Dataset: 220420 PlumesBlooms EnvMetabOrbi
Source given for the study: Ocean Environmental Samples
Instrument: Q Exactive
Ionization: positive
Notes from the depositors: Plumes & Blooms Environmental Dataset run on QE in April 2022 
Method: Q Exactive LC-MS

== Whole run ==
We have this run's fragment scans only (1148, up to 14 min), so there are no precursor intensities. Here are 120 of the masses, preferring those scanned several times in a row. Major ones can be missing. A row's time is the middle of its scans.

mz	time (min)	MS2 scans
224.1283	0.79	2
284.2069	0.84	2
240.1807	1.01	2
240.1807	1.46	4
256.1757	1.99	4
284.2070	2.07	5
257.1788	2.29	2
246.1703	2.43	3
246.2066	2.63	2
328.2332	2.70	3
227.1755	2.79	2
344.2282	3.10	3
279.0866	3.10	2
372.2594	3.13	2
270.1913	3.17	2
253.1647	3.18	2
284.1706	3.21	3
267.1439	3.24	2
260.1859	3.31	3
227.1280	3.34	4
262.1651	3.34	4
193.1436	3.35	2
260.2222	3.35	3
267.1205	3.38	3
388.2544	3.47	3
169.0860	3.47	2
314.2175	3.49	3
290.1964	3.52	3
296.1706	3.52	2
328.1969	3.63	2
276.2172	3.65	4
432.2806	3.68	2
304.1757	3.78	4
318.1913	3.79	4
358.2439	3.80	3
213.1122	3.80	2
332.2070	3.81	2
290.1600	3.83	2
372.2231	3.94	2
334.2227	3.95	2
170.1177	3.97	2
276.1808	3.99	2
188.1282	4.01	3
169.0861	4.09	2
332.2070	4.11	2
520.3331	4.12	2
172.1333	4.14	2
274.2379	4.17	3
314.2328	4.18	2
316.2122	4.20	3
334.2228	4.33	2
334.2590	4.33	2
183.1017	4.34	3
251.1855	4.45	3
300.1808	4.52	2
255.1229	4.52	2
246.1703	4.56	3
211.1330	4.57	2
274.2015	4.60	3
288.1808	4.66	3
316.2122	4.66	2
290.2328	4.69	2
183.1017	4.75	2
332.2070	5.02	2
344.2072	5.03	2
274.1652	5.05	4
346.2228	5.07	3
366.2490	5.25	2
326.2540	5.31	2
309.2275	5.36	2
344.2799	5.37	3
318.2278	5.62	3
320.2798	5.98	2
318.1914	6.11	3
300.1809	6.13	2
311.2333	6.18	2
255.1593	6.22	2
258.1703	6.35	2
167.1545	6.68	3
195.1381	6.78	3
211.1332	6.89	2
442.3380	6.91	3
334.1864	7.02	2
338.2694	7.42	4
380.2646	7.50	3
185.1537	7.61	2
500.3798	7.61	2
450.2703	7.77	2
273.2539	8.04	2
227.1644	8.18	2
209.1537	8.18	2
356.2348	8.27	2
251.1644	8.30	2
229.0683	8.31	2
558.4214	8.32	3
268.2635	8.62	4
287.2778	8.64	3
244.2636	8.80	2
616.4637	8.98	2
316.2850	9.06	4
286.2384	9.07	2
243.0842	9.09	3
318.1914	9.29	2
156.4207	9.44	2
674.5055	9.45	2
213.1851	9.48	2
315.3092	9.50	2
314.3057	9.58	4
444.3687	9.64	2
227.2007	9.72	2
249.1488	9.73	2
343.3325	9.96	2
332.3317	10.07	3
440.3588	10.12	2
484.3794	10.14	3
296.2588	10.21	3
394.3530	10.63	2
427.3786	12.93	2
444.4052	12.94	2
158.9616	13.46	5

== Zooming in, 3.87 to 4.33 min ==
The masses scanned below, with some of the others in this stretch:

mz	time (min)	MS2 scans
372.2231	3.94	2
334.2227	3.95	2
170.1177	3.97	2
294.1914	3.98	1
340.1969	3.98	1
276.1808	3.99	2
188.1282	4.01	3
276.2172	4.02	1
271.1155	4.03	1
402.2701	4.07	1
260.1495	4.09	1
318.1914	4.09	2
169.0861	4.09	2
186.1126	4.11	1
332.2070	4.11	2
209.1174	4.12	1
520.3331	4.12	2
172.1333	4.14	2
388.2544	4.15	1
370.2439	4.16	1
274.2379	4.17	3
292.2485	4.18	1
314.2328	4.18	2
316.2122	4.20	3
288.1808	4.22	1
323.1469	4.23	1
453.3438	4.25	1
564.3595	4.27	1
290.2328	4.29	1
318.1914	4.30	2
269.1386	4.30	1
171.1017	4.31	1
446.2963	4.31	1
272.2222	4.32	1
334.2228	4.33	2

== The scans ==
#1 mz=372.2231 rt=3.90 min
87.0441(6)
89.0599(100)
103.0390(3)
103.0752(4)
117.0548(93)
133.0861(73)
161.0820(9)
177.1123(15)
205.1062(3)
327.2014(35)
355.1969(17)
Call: [M+NH4]+ of C15H30O9, probably COC(=O)COCCOCCOCCOCCOCCOCCO. Likely class: Carboxylic acids and derivatives.
Assigned peaks:
m/z 87.0441 C4H7O2+
m/z 89.0599 C4H9O2+
m/z 117.0548 C5H9O3+
m/z 133.0861 C6H13O3+
m/z 161.0820 C7H13O4+
m/z 177.1123 C8H17O4+
m/z 327.2014 C14H31O8+
m/z 355.1969 C15H31O9+
Ranked candidates for C15H30O9 [M+NH4]+:
72% COC(=O)COCCOCCOCCOCCOCCOCCO
5% O=C(O)CCOCCOCCOCCOCCOCCOCCO
23% other

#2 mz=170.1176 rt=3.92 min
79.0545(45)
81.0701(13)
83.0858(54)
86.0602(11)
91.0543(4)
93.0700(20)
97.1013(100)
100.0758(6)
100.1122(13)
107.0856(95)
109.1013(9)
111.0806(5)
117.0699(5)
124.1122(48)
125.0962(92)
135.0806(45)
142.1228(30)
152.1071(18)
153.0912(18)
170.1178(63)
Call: Composition C9H16NO2+; not identified further.
Assigned peaks:
m/z 79.0545 C6H7+
m/z 81.0701 C6H9+
m/z 83.0858 C6H11+
m/z 86.0602 C4H8NO+
m/z 91.0543 C7H7+
m/z 93.0700 C7H9+
m/z 97.1013 C7H13+
m/z 100.0758 C5H10NO+
m/z 100.1122 C6H14N+
m/z 107.0856 C8H11+
m/z 109.1013 C8H13+
m/z 111.0806 C7H11O+
m/z 117.0699 C9H9+
m/z 124.1122 C8H14N+
m/z 125.0962 C8H13O+
m/z 135.0806 C9H11O+
m/z 142.1228 C8H16NO+
m/z 152.1071 C9H14NO+
m/z 153.0912 C9H13O2+
m/z 170.1178 C9H16NO2+ (precursor)

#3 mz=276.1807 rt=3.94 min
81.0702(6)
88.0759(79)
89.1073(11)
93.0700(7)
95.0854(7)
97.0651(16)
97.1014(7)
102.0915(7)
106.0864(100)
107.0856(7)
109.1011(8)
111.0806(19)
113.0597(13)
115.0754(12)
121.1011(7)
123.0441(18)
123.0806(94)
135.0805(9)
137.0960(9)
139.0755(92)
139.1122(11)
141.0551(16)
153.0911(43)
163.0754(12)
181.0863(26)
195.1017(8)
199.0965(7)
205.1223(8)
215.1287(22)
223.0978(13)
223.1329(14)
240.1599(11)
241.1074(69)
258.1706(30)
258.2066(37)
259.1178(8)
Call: C13H26NO5+; most likely C13H25NO5 as [M+H]+. No structure assigned.
Assigned peaks:
m/z 81.0702 C6H9+
m/z 88.0759 C4H10NO+
m/z 93.0700 C7H9+
m/z 95.0854 C7H11+
m/z 97.0651 C6H9O+
m/z 97.1014 C7H13+
m/z 102.0915 C5H12NO+
m/z 106.0864 C4H12NO2+
m/z 107.0856 C8H11+
m/z 109.1011 C8H13+
m/z 111.0806 C7H11O+
m/z 113.0597 C6H9O2+
m/z 115.0754 C6H11O2+
m/z 121.1011 C9H13+
m/z 123.0441 C7H7O2+
m/z 135.0805 C9H11O+
m/z 137.0960 C9H13O+
m/z 139.0755 C8H11O2+
m/z 139.1122 C9H15O+
m/z 141.0551 C7H9O3+
m/z 163.0754 C10H11O2+
m/z 181.0863 C10H13O3+
m/z 195.1017 C11H15O3+
m/z 199.0965 C10H15O4+
m/z 205.1223 C13H17O2+
m/z 215.1287 C11H19O4+
m/z 223.1329 C13H19O3+
m/z 240.1599 C13H22NO3+
m/z 258.1706 C13H24NO4+

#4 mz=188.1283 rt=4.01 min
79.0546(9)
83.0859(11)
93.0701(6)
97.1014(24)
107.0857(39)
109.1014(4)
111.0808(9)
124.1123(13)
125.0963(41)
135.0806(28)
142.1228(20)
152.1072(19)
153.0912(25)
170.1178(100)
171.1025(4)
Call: [M+H]+ of C9H17NO3; best candidate, uncertain: 9-amino-9-oxononanoic acid, NC(=O)CCCCCCCC(=O)O. Likely class: Fatty Acyls.
Assigned peaks:
m/z 79.0546 C6H7+
m/z 83.0859 C6H11+
m/z 93.0701 C7H9+
m/z 97.1014 C7H13+
m/z 107.0857 C8H11+
m/z 111.0808 C7H11O+
m/z 124.1123 C8H14N+
m/z 125.0963 C8H13O+
m/z 135.0806 C9H11O+
m/z 142.1228 C8H16NO+
m/z 152.1072 C9H14NO+
m/z 153.0912 C9H13O2+
m/z 170.1178 C9H16NO2+
m/z 171.1025 C9H15O3+
Ranked candidates for C9H17NO3 [M+H]+:
53% 9-amino-9-oxononanoic acid, NC(=O)CCCCCCCC(=O)O
7% 8-amino-7-oxononanoic acid, CC(N)C(=O)CCCCCC(=O)O
5% 8-amino-2-methyl-8-oxooctanoic acid, CC(CCCCCC(N)=O)C(=O)O
35% other

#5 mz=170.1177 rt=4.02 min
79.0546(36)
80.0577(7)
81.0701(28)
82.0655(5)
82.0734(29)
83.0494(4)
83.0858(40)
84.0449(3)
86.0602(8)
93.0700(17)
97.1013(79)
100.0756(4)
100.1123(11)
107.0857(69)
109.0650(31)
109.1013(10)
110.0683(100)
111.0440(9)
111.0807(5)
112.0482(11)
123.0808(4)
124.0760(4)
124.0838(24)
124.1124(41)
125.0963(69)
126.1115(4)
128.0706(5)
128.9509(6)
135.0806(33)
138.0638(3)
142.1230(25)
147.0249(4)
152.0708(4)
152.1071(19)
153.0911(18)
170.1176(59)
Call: Composition C9H16NO2+; not identified further.
Assigned peaks:
m/z 79.0546 C6H7+
m/z 81.0701 C6H9+
m/z 82.0655 C5H8N+
m/z 83.0858 C6H11+
m/z 86.0602 C4H8NO+
m/z 93.0700 C7H9+
m/z 97.1013 C7H13+
m/z 100.0756 C5H10NO+
m/z 100.1123 C6H14N+
m/z 107.0857 C8H11+
m/z 109.0650 C7H9O+
m/z 109.1013 C8H13+
m/z 111.0440 C6H7O2+
m/z 111.0807 C7H11O+
m/z 124.0760 C7H10NO+
m/z 124.1124 C8H14N+
m/z 125.0963 C8H13O+
m/z 128.0706 C6H10NO2+
m/z 135.0806 C9H11O+
m/z 142.1230 C8H16NO+
m/z 152.1071 C9H14NO+
m/z 153.0911 C9H13O2+
m/z 170.1176 C9H16NO2+ (precursor)

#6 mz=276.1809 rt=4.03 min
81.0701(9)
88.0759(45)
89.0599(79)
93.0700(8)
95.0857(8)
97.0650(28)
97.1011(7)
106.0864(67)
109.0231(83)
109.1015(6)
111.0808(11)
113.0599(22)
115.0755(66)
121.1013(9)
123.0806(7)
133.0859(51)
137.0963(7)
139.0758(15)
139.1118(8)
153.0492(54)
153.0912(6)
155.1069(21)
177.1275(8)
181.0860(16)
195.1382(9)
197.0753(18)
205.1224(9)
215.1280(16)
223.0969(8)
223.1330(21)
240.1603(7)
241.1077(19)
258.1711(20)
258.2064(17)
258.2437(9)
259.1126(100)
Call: Composition C13H26NO5+; not identified further.
Assigned peaks:
m/z 81.0701 C6H9+
m/z 89.0599 C4H9O2+
m/z 93.0700 C7H9+
m/z 95.0857 C7H11+
m/z 97.0650 C6H9O+
m/z 97.1011 C7H13+
m/z 109.1015 C8H13+
m/z 111.0808 C7H11O+
m/z 113.0599 C6H9O2+
m/z 115.0755 C6H11O2+
m/z 121.1013 C9H13+
m/z 133.0859 C6H13O3+
m/z 137.0963 C9H13O+
m/z 139.0758 C8H11O2+
m/z 139.1118 C9H15O+
m/z 155.1069 C9H15O2+
m/z 177.1275 C12H17O+
m/z 181.0860 C10H13O3+
m/z 195.1382 C12H19O2+
m/z 205.1224 C13H17O2+
m/z 215.1280 C11H19O4+
m/z 223.1330 C13H19O3+
m/z 240.1603 C13H22NO3+
m/z 258.1711 C13H24NO4+

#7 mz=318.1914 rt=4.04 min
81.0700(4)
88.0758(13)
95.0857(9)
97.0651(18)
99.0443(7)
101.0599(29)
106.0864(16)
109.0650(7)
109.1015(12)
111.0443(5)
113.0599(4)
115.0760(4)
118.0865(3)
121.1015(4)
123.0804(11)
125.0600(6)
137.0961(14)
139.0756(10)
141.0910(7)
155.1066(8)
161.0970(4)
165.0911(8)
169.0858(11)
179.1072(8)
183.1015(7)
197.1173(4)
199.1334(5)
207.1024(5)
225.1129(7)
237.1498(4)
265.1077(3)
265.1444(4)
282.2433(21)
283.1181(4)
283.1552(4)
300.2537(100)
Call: Ion formula probably C15H28NO6+.
Assigned peaks:
m/z 95.0857 C7H11+
m/z 97.0651 C6H9O+
m/z 99.0443 C5H7O2+
m/z 101.0599 C5H9O2+
m/z 109.0650 C7H9O+
m/z 109.1015 C8H13+
m/z 111.0443 C6H7O2+
m/z 121.1015 C9H13+
m/z 125.0600 C7H9O2+
m/z 137.0961 C9H13O+
m/z 139.0756 C8H11O2+
m/z 141.0910 C8H13O2+
m/z 155.1066 C9H15O2+
m/z 165.0911 C10H13O2+
m/z 169.0858 C9H13O3+
m/z 183.1015 C10H15O3+
m/z 199.1334 C11H19O3+
m/z 207.1024 C12H15O3+
m/z 225.1129 C12H17O4+

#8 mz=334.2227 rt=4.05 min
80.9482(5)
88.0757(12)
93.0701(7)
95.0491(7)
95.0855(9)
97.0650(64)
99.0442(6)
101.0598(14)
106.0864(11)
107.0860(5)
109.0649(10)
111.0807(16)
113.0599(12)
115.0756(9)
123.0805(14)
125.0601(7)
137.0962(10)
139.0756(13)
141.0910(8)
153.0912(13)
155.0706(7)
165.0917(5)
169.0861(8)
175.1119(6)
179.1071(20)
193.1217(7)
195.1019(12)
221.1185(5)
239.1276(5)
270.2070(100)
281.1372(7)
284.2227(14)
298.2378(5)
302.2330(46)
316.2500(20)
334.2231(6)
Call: Ion formula probably C16H32NO6+.
Assigned peaks:
m/z 93.0701 C7H9+
m/z 95.0491 C6H7O+
m/z 95.0855 C7H11+
m/z 97.0650 C6H9O+
m/z 99.0442 C5H7O2+
m/z 101.0598 C5H9O2+
m/z 107.0860 C8H11+
m/z 109.0649 C7H9O+
m/z 111.0807 C7H11O+
m/z 113.0599 C6H9O2+
m/z 115.0756 C6H11O2+
m/z 125.0601 C7H9O2+
m/z 137.0962 C9H13O+
m/z 139.0756 C8H11O2+
m/z 141.0910 C8H13O2+
m/z 153.0912 C9H13O2+
m/z 155.0706 C8H11O3+
m/z 165.0917 C10H13O2+
m/z 169.0861 C9H13O3+
m/z 175.1119 C12H15O+
m/z 179.1071 C11H15O2+
m/z 221.1185 C13H17O3+
m/z 239.1276 C13H19O4+
m/z 270.2070 C15H28NO3+
m/z 334.2231 C16H32NO6+ (precursor)

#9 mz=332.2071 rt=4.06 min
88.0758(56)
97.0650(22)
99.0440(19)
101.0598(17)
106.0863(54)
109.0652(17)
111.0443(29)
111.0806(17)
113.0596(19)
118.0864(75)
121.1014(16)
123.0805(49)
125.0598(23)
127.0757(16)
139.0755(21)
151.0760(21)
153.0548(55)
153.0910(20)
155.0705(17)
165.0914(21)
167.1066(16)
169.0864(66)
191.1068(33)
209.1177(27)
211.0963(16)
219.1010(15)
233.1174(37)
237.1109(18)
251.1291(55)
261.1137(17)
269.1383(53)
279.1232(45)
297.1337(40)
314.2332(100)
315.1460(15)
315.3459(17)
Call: Ion formula probably C16H30NO6+.
Assigned peaks:
m/z 97.0650 C6H9O+
m/z 99.0440 C5H7O2+
m/z 101.0598 C5H9O2+
m/z 109.0652 C7H9O+
m/z 111.0443 C6H7O2+
m/z 111.0806 C7H11O+
m/z 113.0596 C6H9O2+
m/z 121.1014 C9H13+
m/z 125.0598 C7H9O2+
m/z 127.0757 C7H11O2+
m/z 139.0755 C8H11O2+
m/z 151.0760 C9H11O2+
m/z 153.0548 C8H9O3+
m/z 153.0910 C9H13O2+
m/z 155.0705 C8H11O3+
m/z 165.0914 C10H13O2+
m/z 167.1066 C10H15O2+
m/z 169.0864 C9H13O3+
m/z 219.1010 C13H15O3+
m/z 233.1174 C14H17O3+
m/z 251.1291 C14H19O4+
m/z 269.1383 C14H21O5+

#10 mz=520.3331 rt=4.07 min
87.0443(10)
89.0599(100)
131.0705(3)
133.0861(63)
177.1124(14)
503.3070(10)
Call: [M+NH4]+, C22H46O12, OCCOCCOCCOCCOCCOCCOCCOCCOCCOCCOCCO, undecaethylene glycol [level 2]. (Organooxygen compounds).
Assigned peaks:
m/z 87.0443 C4H7O2+
m/z 89.0599 C4H9O2+
m/z 131.0705 C6H11O3+
m/z 133.0861 C6H13O3+
m/z 177.1124 C8H17O4+
m/z 503.3070 C22H47O12+

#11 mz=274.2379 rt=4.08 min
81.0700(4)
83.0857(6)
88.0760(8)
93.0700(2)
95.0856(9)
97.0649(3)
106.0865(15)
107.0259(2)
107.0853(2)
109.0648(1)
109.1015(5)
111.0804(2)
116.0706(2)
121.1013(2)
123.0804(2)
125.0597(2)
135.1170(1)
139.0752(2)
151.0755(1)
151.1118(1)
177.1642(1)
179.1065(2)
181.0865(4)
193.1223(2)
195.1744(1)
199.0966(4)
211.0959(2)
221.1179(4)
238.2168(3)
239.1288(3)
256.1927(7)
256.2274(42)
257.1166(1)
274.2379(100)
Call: Composition C15H32NO3+; not identified further.
Assigned peaks:
m/z 81.0700 C6H9+
m/z 83.0857 C6H11+
m/z 88.0760 C4H10NO+
m/z 95.0856 C7H11+
m/z 97.0649 C6H9O+
m/z 106.0865 C4H12NO2+
m/z 107.0853 C8H11+
m/z 109.1015 C8H13+
m/z 111.0804 C7H11O+
m/z 116.0706 C5H10NO2+
m/z 121.1013 C9H13+
m/z 125.0597 C7H9O2+
m/z 139.0752 C8H11O2+
m/z 238.2168 C15H28NO+
m/z 256.2274 C15H30NO2+
m/z 274.2379 C15H32NO3+ (precursor)

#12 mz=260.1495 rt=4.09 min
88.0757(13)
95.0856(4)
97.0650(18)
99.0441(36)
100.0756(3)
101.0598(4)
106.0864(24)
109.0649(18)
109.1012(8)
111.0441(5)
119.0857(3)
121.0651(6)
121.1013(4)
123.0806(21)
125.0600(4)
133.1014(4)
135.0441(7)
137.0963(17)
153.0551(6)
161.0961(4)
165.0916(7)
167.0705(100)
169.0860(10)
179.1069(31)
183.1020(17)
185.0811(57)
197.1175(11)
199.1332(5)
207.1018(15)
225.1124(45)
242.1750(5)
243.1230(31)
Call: Composition C12H22NO5+; not identified further.
Assigned peaks:
m/z 97.0650 C6H9O+
m/z 99.0441 C5H7O2+
m/z 101.0598 C5H9O2+
m/z 109.0649 C7H9O+
m/z 109.1012 C8H13+
m/z 111.0441 C6H7O2+
m/z 121.0651 C8H9O+
m/z 121.1013 C9H13+
m/z 125.0600 C7H9O2+
m/z 133.1014 C10H13+
m/z 135.0441 C8H7O2+
m/z 137.0963 C9H13O+
m/z 165.0916 C10H13O2+
m/z 167.0705 C9H11O3+
m/z 169.0860 C9H13O3+
m/z 179.1069 C11H15O2+
m/z 183.1020 C10H15O3+
m/z 185.0811 C9H13O4+
m/z 197.1175 C11H17O3+
m/z 199.1332 C11H19O3+
m/z 207.1018 C12H15O3+
m/z 225.1124 C12H17O4+
m/z 243.1230 C12H19O5+

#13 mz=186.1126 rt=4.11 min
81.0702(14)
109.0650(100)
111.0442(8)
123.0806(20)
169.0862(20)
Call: C9H16NO3+; most likely C9H12O3 as [M+NH4]+. No structure assigned.
Assigned peaks:
m/z 81.0702 C6H9+
m/z 109.0650 C7H9O+
m/z 111.0442 C6H7O2+
m/z 169.0862 C9H13O3+
Ranked candidates for C9H12O3 [M+NH4]+:
8% 3-methyl-2-(3-oxobutyl)-2H-furan-5-one, CC(=O)CCC1OC(=O)C=C1C
3% 3,5-dimethyl-5-(2-oxopropyl)furan-2-one, CC(=O)CC1(C)C=C(C)C(=O)O1
89% other

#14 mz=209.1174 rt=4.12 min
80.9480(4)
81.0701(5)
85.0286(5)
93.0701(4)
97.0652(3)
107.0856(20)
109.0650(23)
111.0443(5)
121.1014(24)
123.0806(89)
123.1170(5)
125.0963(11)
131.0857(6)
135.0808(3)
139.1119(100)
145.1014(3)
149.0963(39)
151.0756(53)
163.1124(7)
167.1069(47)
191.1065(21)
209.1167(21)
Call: Composition C12H17O3+; not identified further.
Assigned peaks:
m/z 81.0701 C6H9+
m/z 85.0286 C4H5O2+
m/z 107.0856 C8H11+
m/z 109.0650 C7H9O+
m/z 111.0443 C6H7O2+
m/z 121.1014 C9H13+
m/z 123.1170 C9H15+
m/z 125.0963 C8H13O+
m/z 131.0857 C10H11+
m/z 139.1119 C9H15O+
m/z 149.0963 C10H13O+
m/z 151.0756 C9H11O2+
m/z 163.1124 C11H15O+
m/z 167.1069 C10H15O2+
m/z 191.1065 C12H15O2+
m/z 209.1167 C12H17O3+ (precursor)

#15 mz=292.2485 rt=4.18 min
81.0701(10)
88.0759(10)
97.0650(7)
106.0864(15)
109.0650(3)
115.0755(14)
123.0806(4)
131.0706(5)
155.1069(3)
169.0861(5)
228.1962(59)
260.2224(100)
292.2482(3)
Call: C15H34NO4+; most likely C15H33NO4 as [M+H]+. No structure assigned.
Assigned peaks:
m/z 81.0701 C6H9+
m/z 88.0759 C4H10NO+
m/z 97.0650 C6H9O+
m/z 106.0864 C4H12NO2+
m/z 115.0755 C6H11O2+
m/z 131.0706 C6H11O3+
m/z 228.1962 C13H26NO2+
m/z 260.2224 C14H30NO3+
m/z 292.2482 C15H34NO4+ (precursor)

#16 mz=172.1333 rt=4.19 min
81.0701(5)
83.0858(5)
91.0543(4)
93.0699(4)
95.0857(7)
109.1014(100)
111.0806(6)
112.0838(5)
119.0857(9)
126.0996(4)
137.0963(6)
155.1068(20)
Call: Composition C9H18NO2+; not identified further.
Assigned peaks:
m/z 81.0701 C6H9+
m/z 83.0858 C6H11+
m/z 95.0857 C7H11+
m/z 109.1014 C8H13+
m/z 111.0806 C7H11O+
m/z 119.0857 C9H11+
m/z 137.0963 C9H13O+
m/z 155.1068 C9H15O2+

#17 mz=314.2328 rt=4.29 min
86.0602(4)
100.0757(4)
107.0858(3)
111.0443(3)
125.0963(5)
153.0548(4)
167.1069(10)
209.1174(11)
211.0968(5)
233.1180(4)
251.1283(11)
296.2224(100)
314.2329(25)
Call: Ion formula probably C17H32NO4+.
Assigned peaks:
m/z 86.0602 C4H8NO+
m/z 125.0963 C8H13O+
m/z 153.0548 C8H9O3+
m/z 167.1069 C10H15O2+
m/z 296.2224 C17H30NO3+
m/z 314.2329 C17H32NO4+ (precursor)

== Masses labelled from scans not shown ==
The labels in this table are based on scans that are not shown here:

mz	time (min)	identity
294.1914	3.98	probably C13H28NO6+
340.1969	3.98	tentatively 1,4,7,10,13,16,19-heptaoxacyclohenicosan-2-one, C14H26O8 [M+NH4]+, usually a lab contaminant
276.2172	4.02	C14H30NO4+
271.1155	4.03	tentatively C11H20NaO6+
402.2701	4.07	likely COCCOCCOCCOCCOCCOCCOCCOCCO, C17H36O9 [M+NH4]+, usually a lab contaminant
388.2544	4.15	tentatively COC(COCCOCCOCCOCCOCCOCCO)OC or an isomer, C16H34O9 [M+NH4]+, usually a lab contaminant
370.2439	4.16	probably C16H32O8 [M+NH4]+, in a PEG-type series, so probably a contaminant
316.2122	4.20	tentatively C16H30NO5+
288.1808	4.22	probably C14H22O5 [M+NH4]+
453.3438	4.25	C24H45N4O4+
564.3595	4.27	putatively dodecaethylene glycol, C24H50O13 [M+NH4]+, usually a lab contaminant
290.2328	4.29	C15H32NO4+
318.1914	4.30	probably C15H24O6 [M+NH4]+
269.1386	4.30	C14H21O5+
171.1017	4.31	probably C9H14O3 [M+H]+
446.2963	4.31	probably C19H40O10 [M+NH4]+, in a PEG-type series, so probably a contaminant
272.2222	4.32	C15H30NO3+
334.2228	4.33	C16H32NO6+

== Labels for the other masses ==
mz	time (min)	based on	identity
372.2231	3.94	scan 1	likely COC(=O)COCCOCCOCCOCCOCCOCCO, C15H30O9 [M+NH4]+, usually a lab contaminant
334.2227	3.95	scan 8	tentatively C16H32NO6+
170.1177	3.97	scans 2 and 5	C9H16NO2+
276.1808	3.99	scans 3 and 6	probably C13H25NO5 [M+H]+
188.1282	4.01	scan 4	tentatively 9-amino-9-oxononanoic acid, C9H17NO3 [M+H]+
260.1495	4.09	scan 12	C12H22NO5+
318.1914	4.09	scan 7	tentatively C15H28NO6+
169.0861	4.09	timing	probably [M+H]+ of the molecule that gives 186.1126 (C9H12O3)
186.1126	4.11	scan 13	probably C9H12O3 [M+NH4]+
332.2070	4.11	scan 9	tentatively C16H30NO6+
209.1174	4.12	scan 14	C12H17O3+
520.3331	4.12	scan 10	putatively undecaethylene glycol, C22H46O12 [M+NH4]+, usually a lab contaminant
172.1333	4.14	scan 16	C9H18NO2+
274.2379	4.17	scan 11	C15H32NO3+
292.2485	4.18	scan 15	probably C15H33NO4 [M+H]+
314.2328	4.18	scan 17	tentatively C17H32NO4+
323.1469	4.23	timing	probably [M+Na]+ of the molecule that gives 318.1914 (C15H24O6)

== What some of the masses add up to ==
- At 4.11 min, 2 masses probably come from one molecule, C9H12O3: 186.1126 [M+NH4]+ and 169.0861 [M+H]+.
- At 4.30 min, 2 masses probably come from one molecule, C15H24O6: 318.1914 [M+NH4]+ and 323.1469 [M+Na]+.